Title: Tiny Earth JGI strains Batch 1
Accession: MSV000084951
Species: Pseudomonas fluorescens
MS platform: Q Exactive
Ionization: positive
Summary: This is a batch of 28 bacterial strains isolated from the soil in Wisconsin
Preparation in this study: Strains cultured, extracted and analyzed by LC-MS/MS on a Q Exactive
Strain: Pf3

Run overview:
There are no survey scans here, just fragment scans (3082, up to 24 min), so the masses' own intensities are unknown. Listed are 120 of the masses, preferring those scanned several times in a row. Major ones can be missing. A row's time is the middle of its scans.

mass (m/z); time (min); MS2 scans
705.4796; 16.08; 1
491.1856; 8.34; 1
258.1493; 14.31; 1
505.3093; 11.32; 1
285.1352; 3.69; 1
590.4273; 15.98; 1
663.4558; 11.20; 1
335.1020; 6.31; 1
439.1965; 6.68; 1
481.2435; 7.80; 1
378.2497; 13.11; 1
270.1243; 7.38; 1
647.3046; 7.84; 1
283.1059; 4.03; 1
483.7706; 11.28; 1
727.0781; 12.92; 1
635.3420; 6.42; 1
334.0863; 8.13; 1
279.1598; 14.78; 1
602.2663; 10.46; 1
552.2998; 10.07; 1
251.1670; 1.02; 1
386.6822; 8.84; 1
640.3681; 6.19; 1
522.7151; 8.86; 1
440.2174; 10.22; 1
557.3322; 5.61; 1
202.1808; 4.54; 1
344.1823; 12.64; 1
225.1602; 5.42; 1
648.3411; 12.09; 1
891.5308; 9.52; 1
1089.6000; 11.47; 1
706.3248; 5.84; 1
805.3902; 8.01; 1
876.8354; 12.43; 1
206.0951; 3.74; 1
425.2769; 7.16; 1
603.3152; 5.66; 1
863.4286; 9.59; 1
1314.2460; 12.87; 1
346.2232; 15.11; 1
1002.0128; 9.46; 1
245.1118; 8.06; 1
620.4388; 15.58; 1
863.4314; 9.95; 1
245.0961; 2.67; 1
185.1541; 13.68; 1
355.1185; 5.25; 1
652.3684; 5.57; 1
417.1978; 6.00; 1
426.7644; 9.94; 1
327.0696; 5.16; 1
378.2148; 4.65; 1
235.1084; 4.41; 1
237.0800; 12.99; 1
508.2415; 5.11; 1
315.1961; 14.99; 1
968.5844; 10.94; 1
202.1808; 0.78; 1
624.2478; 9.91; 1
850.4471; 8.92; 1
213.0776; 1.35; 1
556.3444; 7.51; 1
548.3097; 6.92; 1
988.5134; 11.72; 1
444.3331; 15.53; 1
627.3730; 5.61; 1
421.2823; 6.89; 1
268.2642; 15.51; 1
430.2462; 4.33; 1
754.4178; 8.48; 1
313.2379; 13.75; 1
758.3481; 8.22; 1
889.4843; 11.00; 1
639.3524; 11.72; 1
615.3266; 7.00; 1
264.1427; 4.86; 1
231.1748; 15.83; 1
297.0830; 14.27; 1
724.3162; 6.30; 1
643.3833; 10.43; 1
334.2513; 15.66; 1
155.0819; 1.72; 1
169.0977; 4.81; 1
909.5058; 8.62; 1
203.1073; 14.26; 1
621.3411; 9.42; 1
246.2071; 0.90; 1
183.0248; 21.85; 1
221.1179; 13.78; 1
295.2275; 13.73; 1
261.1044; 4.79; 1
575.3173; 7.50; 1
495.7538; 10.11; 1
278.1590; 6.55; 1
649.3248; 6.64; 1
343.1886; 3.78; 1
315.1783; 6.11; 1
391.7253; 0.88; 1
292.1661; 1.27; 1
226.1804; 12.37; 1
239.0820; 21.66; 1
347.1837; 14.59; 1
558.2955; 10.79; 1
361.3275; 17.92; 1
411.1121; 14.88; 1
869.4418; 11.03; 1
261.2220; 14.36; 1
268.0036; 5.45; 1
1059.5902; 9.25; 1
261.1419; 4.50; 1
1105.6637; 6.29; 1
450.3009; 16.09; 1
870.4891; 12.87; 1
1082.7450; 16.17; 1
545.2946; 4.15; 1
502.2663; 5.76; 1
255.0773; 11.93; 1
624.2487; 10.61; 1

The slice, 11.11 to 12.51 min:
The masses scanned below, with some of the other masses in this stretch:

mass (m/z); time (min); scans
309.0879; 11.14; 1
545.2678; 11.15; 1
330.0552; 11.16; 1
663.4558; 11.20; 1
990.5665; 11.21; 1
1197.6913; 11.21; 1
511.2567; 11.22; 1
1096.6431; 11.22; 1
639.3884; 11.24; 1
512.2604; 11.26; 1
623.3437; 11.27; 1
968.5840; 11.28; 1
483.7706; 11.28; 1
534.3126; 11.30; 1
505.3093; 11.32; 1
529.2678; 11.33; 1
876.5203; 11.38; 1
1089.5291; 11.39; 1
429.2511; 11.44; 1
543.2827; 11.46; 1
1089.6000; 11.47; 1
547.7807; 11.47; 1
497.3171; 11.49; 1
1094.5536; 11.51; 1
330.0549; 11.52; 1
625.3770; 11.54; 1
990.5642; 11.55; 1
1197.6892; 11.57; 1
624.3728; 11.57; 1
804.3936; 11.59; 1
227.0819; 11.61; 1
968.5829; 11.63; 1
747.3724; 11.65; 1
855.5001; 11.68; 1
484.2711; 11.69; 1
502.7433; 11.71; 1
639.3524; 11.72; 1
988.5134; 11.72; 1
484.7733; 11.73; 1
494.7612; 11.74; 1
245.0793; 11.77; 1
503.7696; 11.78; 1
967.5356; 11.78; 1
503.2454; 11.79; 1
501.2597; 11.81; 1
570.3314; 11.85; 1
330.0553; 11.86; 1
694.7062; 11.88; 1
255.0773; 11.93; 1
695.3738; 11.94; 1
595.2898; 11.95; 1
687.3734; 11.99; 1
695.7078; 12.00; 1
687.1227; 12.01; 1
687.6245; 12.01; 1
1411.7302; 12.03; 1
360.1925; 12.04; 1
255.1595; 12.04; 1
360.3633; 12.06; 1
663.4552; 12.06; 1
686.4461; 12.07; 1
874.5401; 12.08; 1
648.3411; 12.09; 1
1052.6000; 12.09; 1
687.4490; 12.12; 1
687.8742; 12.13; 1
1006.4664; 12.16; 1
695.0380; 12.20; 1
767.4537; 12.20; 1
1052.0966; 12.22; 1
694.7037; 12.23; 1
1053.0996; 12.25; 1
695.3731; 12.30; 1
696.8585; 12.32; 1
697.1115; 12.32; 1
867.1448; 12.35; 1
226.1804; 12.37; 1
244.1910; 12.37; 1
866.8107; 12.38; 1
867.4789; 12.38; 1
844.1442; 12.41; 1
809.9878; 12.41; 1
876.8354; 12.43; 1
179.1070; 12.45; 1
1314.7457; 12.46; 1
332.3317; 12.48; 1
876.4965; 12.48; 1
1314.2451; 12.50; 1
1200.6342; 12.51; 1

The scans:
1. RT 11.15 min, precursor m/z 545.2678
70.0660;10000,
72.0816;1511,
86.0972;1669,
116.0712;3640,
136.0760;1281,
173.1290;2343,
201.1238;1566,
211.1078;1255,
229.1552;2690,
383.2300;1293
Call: Low-mass fragments fit 173.1290 C8H17N2O2+, 136.0760 C8H10NO+, 116.0712 C5H10NO2+, 86.0972 C5H12N+. Possible markers: 86.0972 (leucine or isoleucine immonium).

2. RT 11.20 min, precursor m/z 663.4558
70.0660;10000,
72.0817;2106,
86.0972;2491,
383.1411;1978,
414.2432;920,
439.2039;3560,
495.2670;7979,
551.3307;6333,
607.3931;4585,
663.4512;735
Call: Neutral losses: C4H8 to 607.3931. Low-mass fragments fit 86.0972 C5H12N+. Possible markers: 86.0972 (leucine or isoleucine immonium).

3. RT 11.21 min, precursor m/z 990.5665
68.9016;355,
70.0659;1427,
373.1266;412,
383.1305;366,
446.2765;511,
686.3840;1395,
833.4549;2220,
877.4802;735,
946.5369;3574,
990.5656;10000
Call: Tentative composition C49H77N9NaO11+. Confidence 0.87. Class: Polypeptides.

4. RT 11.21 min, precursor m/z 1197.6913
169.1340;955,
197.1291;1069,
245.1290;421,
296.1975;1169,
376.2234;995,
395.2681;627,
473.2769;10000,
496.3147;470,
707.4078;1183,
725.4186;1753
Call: Tentative composition C58H93N12O15+. Confidence 0.59.

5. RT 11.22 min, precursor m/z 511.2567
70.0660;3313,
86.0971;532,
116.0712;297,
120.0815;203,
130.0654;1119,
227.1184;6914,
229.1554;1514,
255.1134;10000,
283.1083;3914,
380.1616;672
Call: Ion C27H35N4O6+, likely [M+H]+ of C27H34N4O6; structure open. Confidence 0.96.

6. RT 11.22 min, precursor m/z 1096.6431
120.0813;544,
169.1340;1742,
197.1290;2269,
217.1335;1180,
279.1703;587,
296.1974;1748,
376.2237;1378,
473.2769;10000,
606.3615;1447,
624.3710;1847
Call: Tentative composition C54H86N11O13+. Confidence 0.57.

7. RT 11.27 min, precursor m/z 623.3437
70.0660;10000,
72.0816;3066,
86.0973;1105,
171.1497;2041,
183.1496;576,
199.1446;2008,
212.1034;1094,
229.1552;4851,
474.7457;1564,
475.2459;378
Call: Tentative composition C29H47N6O9+. A better scan would help confirm this. Confidence 0.51.

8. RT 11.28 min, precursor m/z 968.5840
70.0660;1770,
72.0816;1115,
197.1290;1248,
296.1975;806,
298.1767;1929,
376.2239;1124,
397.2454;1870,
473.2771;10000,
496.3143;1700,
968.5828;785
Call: Tentatively CC(C)CC(NC(=O)C(Cc1ccccc1)NC(=O)C1CCCN1C(=O)C1CCCN1C(=O)C(NC(=O)C(NC(=O)C(NC(=O)C1CCCN1C(=O)C(N)C(C)O)C(C)C)C(C)C)C(C)C)C(=O)O or a related isomer (C49H77N9O11, [M+H]+). Confidence 0.51. Class: Polypeptides.
Candidates for C49H77N9O11 [M+H]+, with the chance of each: CC(C)CC(NC(=O)C(Cc1ccccc1)NC(=O)C1CCCN1C(=O)C1CCCN1C(=O)C(NC(=O)C(NC(=O)C(NC(=O)C1CCCN1C(=O)C(N)C(C)O)C(C)C)C(C)C)C(C)C)C(=O)O, p=29%; not listed, p=71%

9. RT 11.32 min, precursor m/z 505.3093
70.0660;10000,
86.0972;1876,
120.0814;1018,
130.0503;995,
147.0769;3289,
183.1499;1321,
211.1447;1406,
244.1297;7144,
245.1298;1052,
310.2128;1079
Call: Low-mass fragments fit 147.0769 C5H11N2O3+, 130.0503 C5H8NO3+, 120.0814 C8H10N+, 86.0972 C5H12N+. Possible markers: 86.0972 (leucine or isoleucine immonium).

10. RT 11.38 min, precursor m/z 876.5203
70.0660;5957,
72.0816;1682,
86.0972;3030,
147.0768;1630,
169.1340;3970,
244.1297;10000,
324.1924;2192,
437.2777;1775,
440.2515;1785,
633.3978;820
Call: Low-mass fragments fit 169.1340 C9H17N2O+, 147.0768 C5H11N2O3+, 86.0972 C5H12N+. Possible markers: 86.0972 (leucine or isoleucine immonium).

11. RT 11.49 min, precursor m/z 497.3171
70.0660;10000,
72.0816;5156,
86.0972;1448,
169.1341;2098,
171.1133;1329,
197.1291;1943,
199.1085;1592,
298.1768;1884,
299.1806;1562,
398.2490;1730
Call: Low-mass fragments fit 171.1133 C8H15N2O2+, 169.1341 C9H17N2O+, 86.0972 C5H12N+.

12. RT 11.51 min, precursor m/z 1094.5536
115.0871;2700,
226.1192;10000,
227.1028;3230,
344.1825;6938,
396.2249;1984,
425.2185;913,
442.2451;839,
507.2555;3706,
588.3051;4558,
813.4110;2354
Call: Tentative composition C55H77N9NaO13+. This ion alone may not settle the call. Confidence 0.74.

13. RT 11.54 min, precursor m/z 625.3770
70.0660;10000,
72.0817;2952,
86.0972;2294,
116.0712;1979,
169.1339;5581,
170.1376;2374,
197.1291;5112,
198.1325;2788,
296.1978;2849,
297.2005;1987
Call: Ion C29H50N7O8+, likely [M+H]+ of C29H49N7O8; structure open. Confidence 0.89. Class: Carboxylic acids and derivatives. What was isolated is the M+1 isotope of that ion.

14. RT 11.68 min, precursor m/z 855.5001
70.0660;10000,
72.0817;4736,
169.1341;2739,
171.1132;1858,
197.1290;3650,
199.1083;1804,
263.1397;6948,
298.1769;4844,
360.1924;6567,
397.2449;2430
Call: Tentatively CC(C)C(NC(=O)C(NC(=O)C1CCCN1C(=O)C(N)C(C)O)C(C)C)C(=O)NC(C(=O)N1CCCC1C(=O)N1CCCC1C(=O)NC(Cc1ccccc1)C(=O)O)C(C)C or a related isomer (C43H66N8O10, [M+H]+). Confidence 0.51. Class: Polypeptides.

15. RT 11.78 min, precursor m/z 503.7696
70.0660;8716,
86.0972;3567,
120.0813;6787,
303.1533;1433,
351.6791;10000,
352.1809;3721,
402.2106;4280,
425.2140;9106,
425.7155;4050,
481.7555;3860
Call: Low-mass fragments fit 120.0813 C8H10N+, 86.0972 C5H12N+. Possible markers: 120.0813 (phenylalanine immonium), 86.0972 (leucine or isoleucine immonium).

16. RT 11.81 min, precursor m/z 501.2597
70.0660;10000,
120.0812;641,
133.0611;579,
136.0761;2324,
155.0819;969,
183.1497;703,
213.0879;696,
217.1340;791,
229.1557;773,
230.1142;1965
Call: Low-mass fragments fit 155.0819 C7H11N2O2+, 136.0761 C8H10NO+, 120.0812 C8H10N+. Possible markers: 136.0761 (tyrosine immonium).

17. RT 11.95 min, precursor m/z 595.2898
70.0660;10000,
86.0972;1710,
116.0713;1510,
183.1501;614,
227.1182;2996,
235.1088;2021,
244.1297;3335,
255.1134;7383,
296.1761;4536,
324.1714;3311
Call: Low-mass fragments fit 116.0713 C5H10NO2+, 86.0972 C5H12N+. Possible markers: 86.0972 (leucine or isoleucine immonium).

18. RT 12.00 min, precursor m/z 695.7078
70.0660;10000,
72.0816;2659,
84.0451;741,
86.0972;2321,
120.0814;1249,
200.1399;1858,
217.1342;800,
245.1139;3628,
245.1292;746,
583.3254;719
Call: Low-mass fragments fit 120.0814 C8H10N+, 86.0972 C5H12N+, 84.0451 C4H6NO+. Possible markers: 86.0972 (leucine or isoleucine immonium).

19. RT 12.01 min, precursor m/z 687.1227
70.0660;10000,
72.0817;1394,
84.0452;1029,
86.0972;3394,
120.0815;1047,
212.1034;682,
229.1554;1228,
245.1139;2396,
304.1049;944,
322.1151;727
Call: Low-mass fragments fit 120.0815 C8H10N+, 86.0972 C5H12N+, 84.0452 C4H6NO+. Possible markers: 86.0972 (leucine or isoleucine immonium).

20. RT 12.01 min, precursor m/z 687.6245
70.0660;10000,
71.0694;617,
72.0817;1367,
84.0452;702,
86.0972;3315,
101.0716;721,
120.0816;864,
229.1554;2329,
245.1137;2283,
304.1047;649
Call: Low-mass fragments fit 120.0816 C8H10N+, 101.0716 C4H9N2O+, 86.0972 C5H12N+, 84.0452 C4H6NO+. Possible markers: 86.0972 (leucine or isoleucine immonium).

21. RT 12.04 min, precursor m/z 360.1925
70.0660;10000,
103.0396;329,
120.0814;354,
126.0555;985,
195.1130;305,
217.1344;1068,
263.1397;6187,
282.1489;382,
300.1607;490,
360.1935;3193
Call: Tentatively Pro-Pro-Phe, O=C(O)C(Cc1ccccc1)NC(=O)C1CCCN1C(=O)C1CCCN1 or a related isomer (C19H25N3O4, [M+H]+). Confidence 0.52. Class: Polypeptides.
Candidates for C19H25N3O4 [M+H]+, with the chance of each: Pro-Pro-Phe, O=C(O)C(Cc1ccccc1)NC(=O)C1CCCN1C(=O)C1CCCN1, p=34%; Pro-Phe-Pro, O=C(NC(Cc1ccccc1)C(=O)N1CCCC1C(=O)O)C1CCCN1, p=4%; not listed, p=62%

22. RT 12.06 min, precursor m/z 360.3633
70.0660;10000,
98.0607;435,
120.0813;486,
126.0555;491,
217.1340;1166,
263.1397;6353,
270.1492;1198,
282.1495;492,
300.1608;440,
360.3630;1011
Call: Tentative composition C25H46N+. Confidence 0.54.

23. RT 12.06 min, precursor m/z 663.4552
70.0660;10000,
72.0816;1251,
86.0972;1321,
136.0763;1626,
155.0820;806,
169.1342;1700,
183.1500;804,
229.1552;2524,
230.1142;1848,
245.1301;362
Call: Low-mass fragments fit 169.1342 C9H17N2O+, 155.0820 C7H11N2O2+, 136.0763 C8H10NO+, 86.0972 C5H12N+. Possible markers: 136.0763 (tyrosine immonium).

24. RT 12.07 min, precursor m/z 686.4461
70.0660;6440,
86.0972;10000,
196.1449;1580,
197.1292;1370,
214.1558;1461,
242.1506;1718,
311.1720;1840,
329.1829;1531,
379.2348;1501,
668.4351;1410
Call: Tentative composition C32H60N7O9+. Confidence 0.81.

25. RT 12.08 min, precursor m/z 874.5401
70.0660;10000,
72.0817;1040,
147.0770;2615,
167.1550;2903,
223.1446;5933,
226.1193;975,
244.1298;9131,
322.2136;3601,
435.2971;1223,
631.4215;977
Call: Low-mass fragments fit 167.1550 C10H19N2+, 147.0770 C5H11N2O3+.

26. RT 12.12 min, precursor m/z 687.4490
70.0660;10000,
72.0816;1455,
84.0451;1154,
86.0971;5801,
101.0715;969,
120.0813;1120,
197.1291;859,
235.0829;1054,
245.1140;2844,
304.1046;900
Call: Tentative composition C32H60N7O9+. What was isolated is the M+1 isotope of that ion. Confidence 0.73.

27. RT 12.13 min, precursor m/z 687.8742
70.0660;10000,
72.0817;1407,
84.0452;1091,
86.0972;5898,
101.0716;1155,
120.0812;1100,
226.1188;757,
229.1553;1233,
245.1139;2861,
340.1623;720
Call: Low-mass fragments fit 120.0812 C8H10N+, 101.0716 C4H9N2O+, 86.0972 C5H12N+, 84.0452 C4H6NO+. Possible markers: 86.0972 (leucine or isoleucine immonium).

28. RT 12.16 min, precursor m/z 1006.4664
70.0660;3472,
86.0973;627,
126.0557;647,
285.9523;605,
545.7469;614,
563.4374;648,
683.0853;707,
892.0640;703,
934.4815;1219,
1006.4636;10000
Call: The ion is C50H65N9NaO12+. This ion alone may not settle the call. Confidence 0.91.

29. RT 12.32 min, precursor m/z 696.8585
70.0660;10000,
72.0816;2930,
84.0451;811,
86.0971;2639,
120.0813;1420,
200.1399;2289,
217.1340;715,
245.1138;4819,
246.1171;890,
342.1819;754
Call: Low-mass fragments fit 120.0813 C8H10N+, 86.0971 C5H12N+, 84.0451 C4H6NO+. Possible markers: 86.0971 (leucine or isoleucine immonium).

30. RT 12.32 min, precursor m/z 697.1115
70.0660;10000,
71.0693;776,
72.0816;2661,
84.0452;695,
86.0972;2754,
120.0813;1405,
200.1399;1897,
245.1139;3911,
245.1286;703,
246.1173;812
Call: Low-mass fragments fit 120.0813 C8H10N+, 86.0972 C5H12N+, 84.0452 C4H6NO+. Possible markers: 86.0972 (leucine or isoleucine immonium).

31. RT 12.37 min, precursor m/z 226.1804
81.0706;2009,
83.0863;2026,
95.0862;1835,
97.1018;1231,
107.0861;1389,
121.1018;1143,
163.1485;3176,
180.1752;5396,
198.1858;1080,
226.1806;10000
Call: The ion is C13H24NO2+. Confidence 1.00.

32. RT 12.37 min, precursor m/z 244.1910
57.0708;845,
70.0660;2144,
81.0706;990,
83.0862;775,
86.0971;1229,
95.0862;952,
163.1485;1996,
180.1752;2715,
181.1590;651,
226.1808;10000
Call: Ion C13H26NO3+, likely [M+H]+ of C13H25NO3; structure open. Confidence 0.96. Class: Fatty Acyls.
Candidates for C13H25NO3 [M+H]+, with the chance of each: 13-amino-13-oxotridecanoic acid, NC(=O)CCCCCCCCCCCC(=O)O (in silico), p=21%; not listed, p=79%

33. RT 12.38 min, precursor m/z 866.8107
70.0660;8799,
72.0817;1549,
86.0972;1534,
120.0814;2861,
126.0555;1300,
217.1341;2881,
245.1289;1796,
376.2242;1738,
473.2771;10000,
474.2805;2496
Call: Low-mass fragments fit 126.0555 C6H8NO2+, 120.0814 C8H10N+, 86.0972 C5H12N+. Possible markers: 120.0814 (phenylalanine immonium), 86.0972 (leucine or isoleucine immonium).

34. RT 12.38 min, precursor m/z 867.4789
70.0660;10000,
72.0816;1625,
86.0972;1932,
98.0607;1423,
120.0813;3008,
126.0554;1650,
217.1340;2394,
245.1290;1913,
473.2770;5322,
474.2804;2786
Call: Low-mass fragments fit 126.0554 C6H8NO2+, 120.0813 C8H10N+, 98.0607 C5H8NO+, 86.0972 C5H12N+. Possible markers: 120.0813 (phenylalanine immonium), 86.0972 (leucine or isoleucine immonium).

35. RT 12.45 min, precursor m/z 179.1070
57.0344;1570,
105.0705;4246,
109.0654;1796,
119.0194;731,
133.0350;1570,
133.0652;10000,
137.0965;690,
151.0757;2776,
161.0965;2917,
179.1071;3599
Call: Ion C11H15O2+, likely [M+H]+ of C11H14O2; structure open. Confidence 0.96.

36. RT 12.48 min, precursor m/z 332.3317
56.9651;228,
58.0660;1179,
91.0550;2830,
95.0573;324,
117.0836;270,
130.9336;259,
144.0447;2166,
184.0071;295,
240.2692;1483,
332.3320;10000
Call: [M]+ of C23H42N: Benzyl-dimethyl-tetradecylammonium, CCCCCCCCCCCCCC[N+](C)(C)Cc1ccccc1, or an isomer much like it. Confidence 0.93. Class: Benzene and substituted derivatives.
Candidates for C23H42N [M]+, with the chance of each: Benzyl-dimethyl-tetradecylammonium, CCCCCCCCCCCCCC[N+](C)(C)Cc1ccccc1, p=44%; not listed, p=56%

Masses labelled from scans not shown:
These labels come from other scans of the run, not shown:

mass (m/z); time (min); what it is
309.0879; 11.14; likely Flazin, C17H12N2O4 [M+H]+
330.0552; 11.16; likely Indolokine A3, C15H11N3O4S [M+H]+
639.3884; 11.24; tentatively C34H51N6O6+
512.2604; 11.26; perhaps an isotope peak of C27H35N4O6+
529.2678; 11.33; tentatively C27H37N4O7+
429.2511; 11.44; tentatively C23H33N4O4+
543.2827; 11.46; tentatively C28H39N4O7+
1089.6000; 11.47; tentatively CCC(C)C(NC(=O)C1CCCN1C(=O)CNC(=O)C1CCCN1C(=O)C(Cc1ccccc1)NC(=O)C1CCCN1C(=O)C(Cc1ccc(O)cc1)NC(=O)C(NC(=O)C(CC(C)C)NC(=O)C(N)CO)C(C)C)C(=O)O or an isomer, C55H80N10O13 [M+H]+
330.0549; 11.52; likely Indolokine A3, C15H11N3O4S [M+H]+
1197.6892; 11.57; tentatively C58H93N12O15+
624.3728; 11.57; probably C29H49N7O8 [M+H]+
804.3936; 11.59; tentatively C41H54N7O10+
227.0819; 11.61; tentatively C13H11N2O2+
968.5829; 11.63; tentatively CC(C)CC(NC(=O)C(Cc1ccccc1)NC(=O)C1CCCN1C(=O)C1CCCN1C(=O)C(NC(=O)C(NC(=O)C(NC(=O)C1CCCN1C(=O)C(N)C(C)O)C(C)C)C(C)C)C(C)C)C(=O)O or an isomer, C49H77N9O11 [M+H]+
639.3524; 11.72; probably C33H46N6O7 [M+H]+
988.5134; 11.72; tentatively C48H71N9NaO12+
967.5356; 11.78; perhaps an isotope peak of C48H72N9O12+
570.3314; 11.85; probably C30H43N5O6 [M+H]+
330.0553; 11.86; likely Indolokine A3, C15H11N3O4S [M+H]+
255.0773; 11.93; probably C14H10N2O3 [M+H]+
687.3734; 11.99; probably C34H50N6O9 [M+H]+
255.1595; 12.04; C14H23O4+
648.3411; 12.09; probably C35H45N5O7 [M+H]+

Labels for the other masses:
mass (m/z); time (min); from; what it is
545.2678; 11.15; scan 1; unlabelled
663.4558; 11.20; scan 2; unlabelled
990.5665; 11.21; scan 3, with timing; probably [M+Na]+ of the molecule that gives 968.5840 (C49H77N9O11)
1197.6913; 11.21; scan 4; tentatively C58H93N12O15+
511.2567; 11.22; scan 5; probably C27H34N4O6 [M+H]+
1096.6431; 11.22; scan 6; tentatively C54H86N11O13+
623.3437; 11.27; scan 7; tentatively C29H47N6O9+
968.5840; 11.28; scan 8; tentatively CC(C)CC(NC(=O)C(Cc1ccccc1)NC(=O)C1CCCN1C(=O)C1CCCN1C(=O)C(NC(=O)C(NC(=O)C(NC(=O)C1CCCN1C(=O)C(N)C(C)O)C(C)C)C(C)C)C(C)C)C(=O)O or an isomer, C49H77N9O11 [M+H]+
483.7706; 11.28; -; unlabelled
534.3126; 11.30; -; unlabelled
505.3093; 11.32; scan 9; unlabelled
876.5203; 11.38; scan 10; unlabelled
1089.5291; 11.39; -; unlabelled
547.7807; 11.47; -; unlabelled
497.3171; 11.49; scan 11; unlabelled
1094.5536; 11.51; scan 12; tentatively C55H77N9NaO13+
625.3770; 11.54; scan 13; perhaps an isotope peak of C29H50N7O8+
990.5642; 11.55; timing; probably [M+Na]+ of the molecule that gives 968.5829 (C49H77N9O11)
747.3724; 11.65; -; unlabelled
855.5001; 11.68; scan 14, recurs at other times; tentatively CC(C)C(NC(=O)C(NC(=O)C1CCCN1C(=O)C(N)C(C)O)C(C)C)C(=O)NC(C(=O)N1CCCC1C(=O)N1CCCC1C(=O)NC(Cc1ccccc1)C(=O)O)C(C)C or an isomer, C43H66N8O10 [M+H]+ (perhaps background, or a peak's tail)
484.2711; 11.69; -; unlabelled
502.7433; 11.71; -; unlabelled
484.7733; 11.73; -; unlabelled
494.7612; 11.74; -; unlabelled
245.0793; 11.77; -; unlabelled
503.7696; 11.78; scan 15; unlabelled
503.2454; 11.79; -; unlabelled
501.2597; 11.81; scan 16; unlabelled
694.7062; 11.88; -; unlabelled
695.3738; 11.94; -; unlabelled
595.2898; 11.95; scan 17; unlabelled
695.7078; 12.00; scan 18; unlabelled
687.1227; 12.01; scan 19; unlabelled
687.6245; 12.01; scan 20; unlabelled
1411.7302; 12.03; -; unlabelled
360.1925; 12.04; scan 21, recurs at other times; tentatively Pro-Pro-Phe or an isomer, C19H25N3O4 [M+H]+ (perhaps background, or a peak's tail)
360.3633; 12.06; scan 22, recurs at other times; tentatively C25H46N+ (perhaps background, or a peak's tail)
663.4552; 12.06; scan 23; unlabelled
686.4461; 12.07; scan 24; tentatively C32H60N7O9+
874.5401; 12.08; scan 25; unlabelled
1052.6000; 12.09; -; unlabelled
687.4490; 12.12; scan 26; perhaps an isotope peak of C32H60N7O9+
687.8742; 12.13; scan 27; unlabelled
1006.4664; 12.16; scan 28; probably C50H65N9NaO12+
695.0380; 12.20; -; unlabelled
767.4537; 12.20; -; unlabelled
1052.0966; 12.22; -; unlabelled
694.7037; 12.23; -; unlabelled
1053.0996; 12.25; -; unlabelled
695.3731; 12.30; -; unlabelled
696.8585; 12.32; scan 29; unlabelled
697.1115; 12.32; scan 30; unlabelled
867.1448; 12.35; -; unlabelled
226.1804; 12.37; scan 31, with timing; probably [M+H-H2O]+ of the molecule that gives 244.1910 (C13H25NO3)
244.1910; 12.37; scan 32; probably C13H25NO3 [M+H]+
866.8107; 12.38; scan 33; unlabelled
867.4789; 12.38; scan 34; unlabelled
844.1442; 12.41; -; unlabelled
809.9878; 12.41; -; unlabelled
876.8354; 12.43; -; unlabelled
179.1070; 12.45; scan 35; probably C11H14O2 [M+H]+
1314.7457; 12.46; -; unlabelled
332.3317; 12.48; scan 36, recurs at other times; Benzyl-dimethyl-tetradecylammonium or an isomer, C23H42N [M]+, usually a lab contaminant (perhaps background, or a peak's tail)
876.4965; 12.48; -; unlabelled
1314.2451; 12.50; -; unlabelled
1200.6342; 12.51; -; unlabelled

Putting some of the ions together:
- At 11.28 min, 2 masses probably come from one molecule, tentatively CC(C)CC(NC(=O)C(Cc1ccccc1)NC(=O)C1CCCN1C(=O)C1CCCN1C(=O)C(NC(=O)C(NC(=O)C(NC(=O)C1CCCN1C(=O)C(N)C(C)O)C(C)C)C(C)C)C(C)C)C(=O)O or an isomer (C49H77N9O11): 968.5840 [M+H]+ and 990.5665 [M+Na]+.
- At 11.63 min, 2 masses probably come from one molecule, tentatively CC(C)CC(NC(=O)C(Cc1ccccc1)NC(=O)C1CCCN1C(=O)C1CCCN1C(=O)C(NC(=O)C(NC(=O)C(NC(=O)C1CCCN1C(=O)C(N)C(C)O)C(C)C)C(C)C)C(C)C)C(=O)O or an isomer (C49H77N9O11): 968.5829 [M+H]+ and 990.5642 [M+Na]+.
- At 12.37 min, 2 masses probably come from one molecule, C13H25NO3: 244.1910 [M+H]+ and 226.1804 [M+H-H2O]+.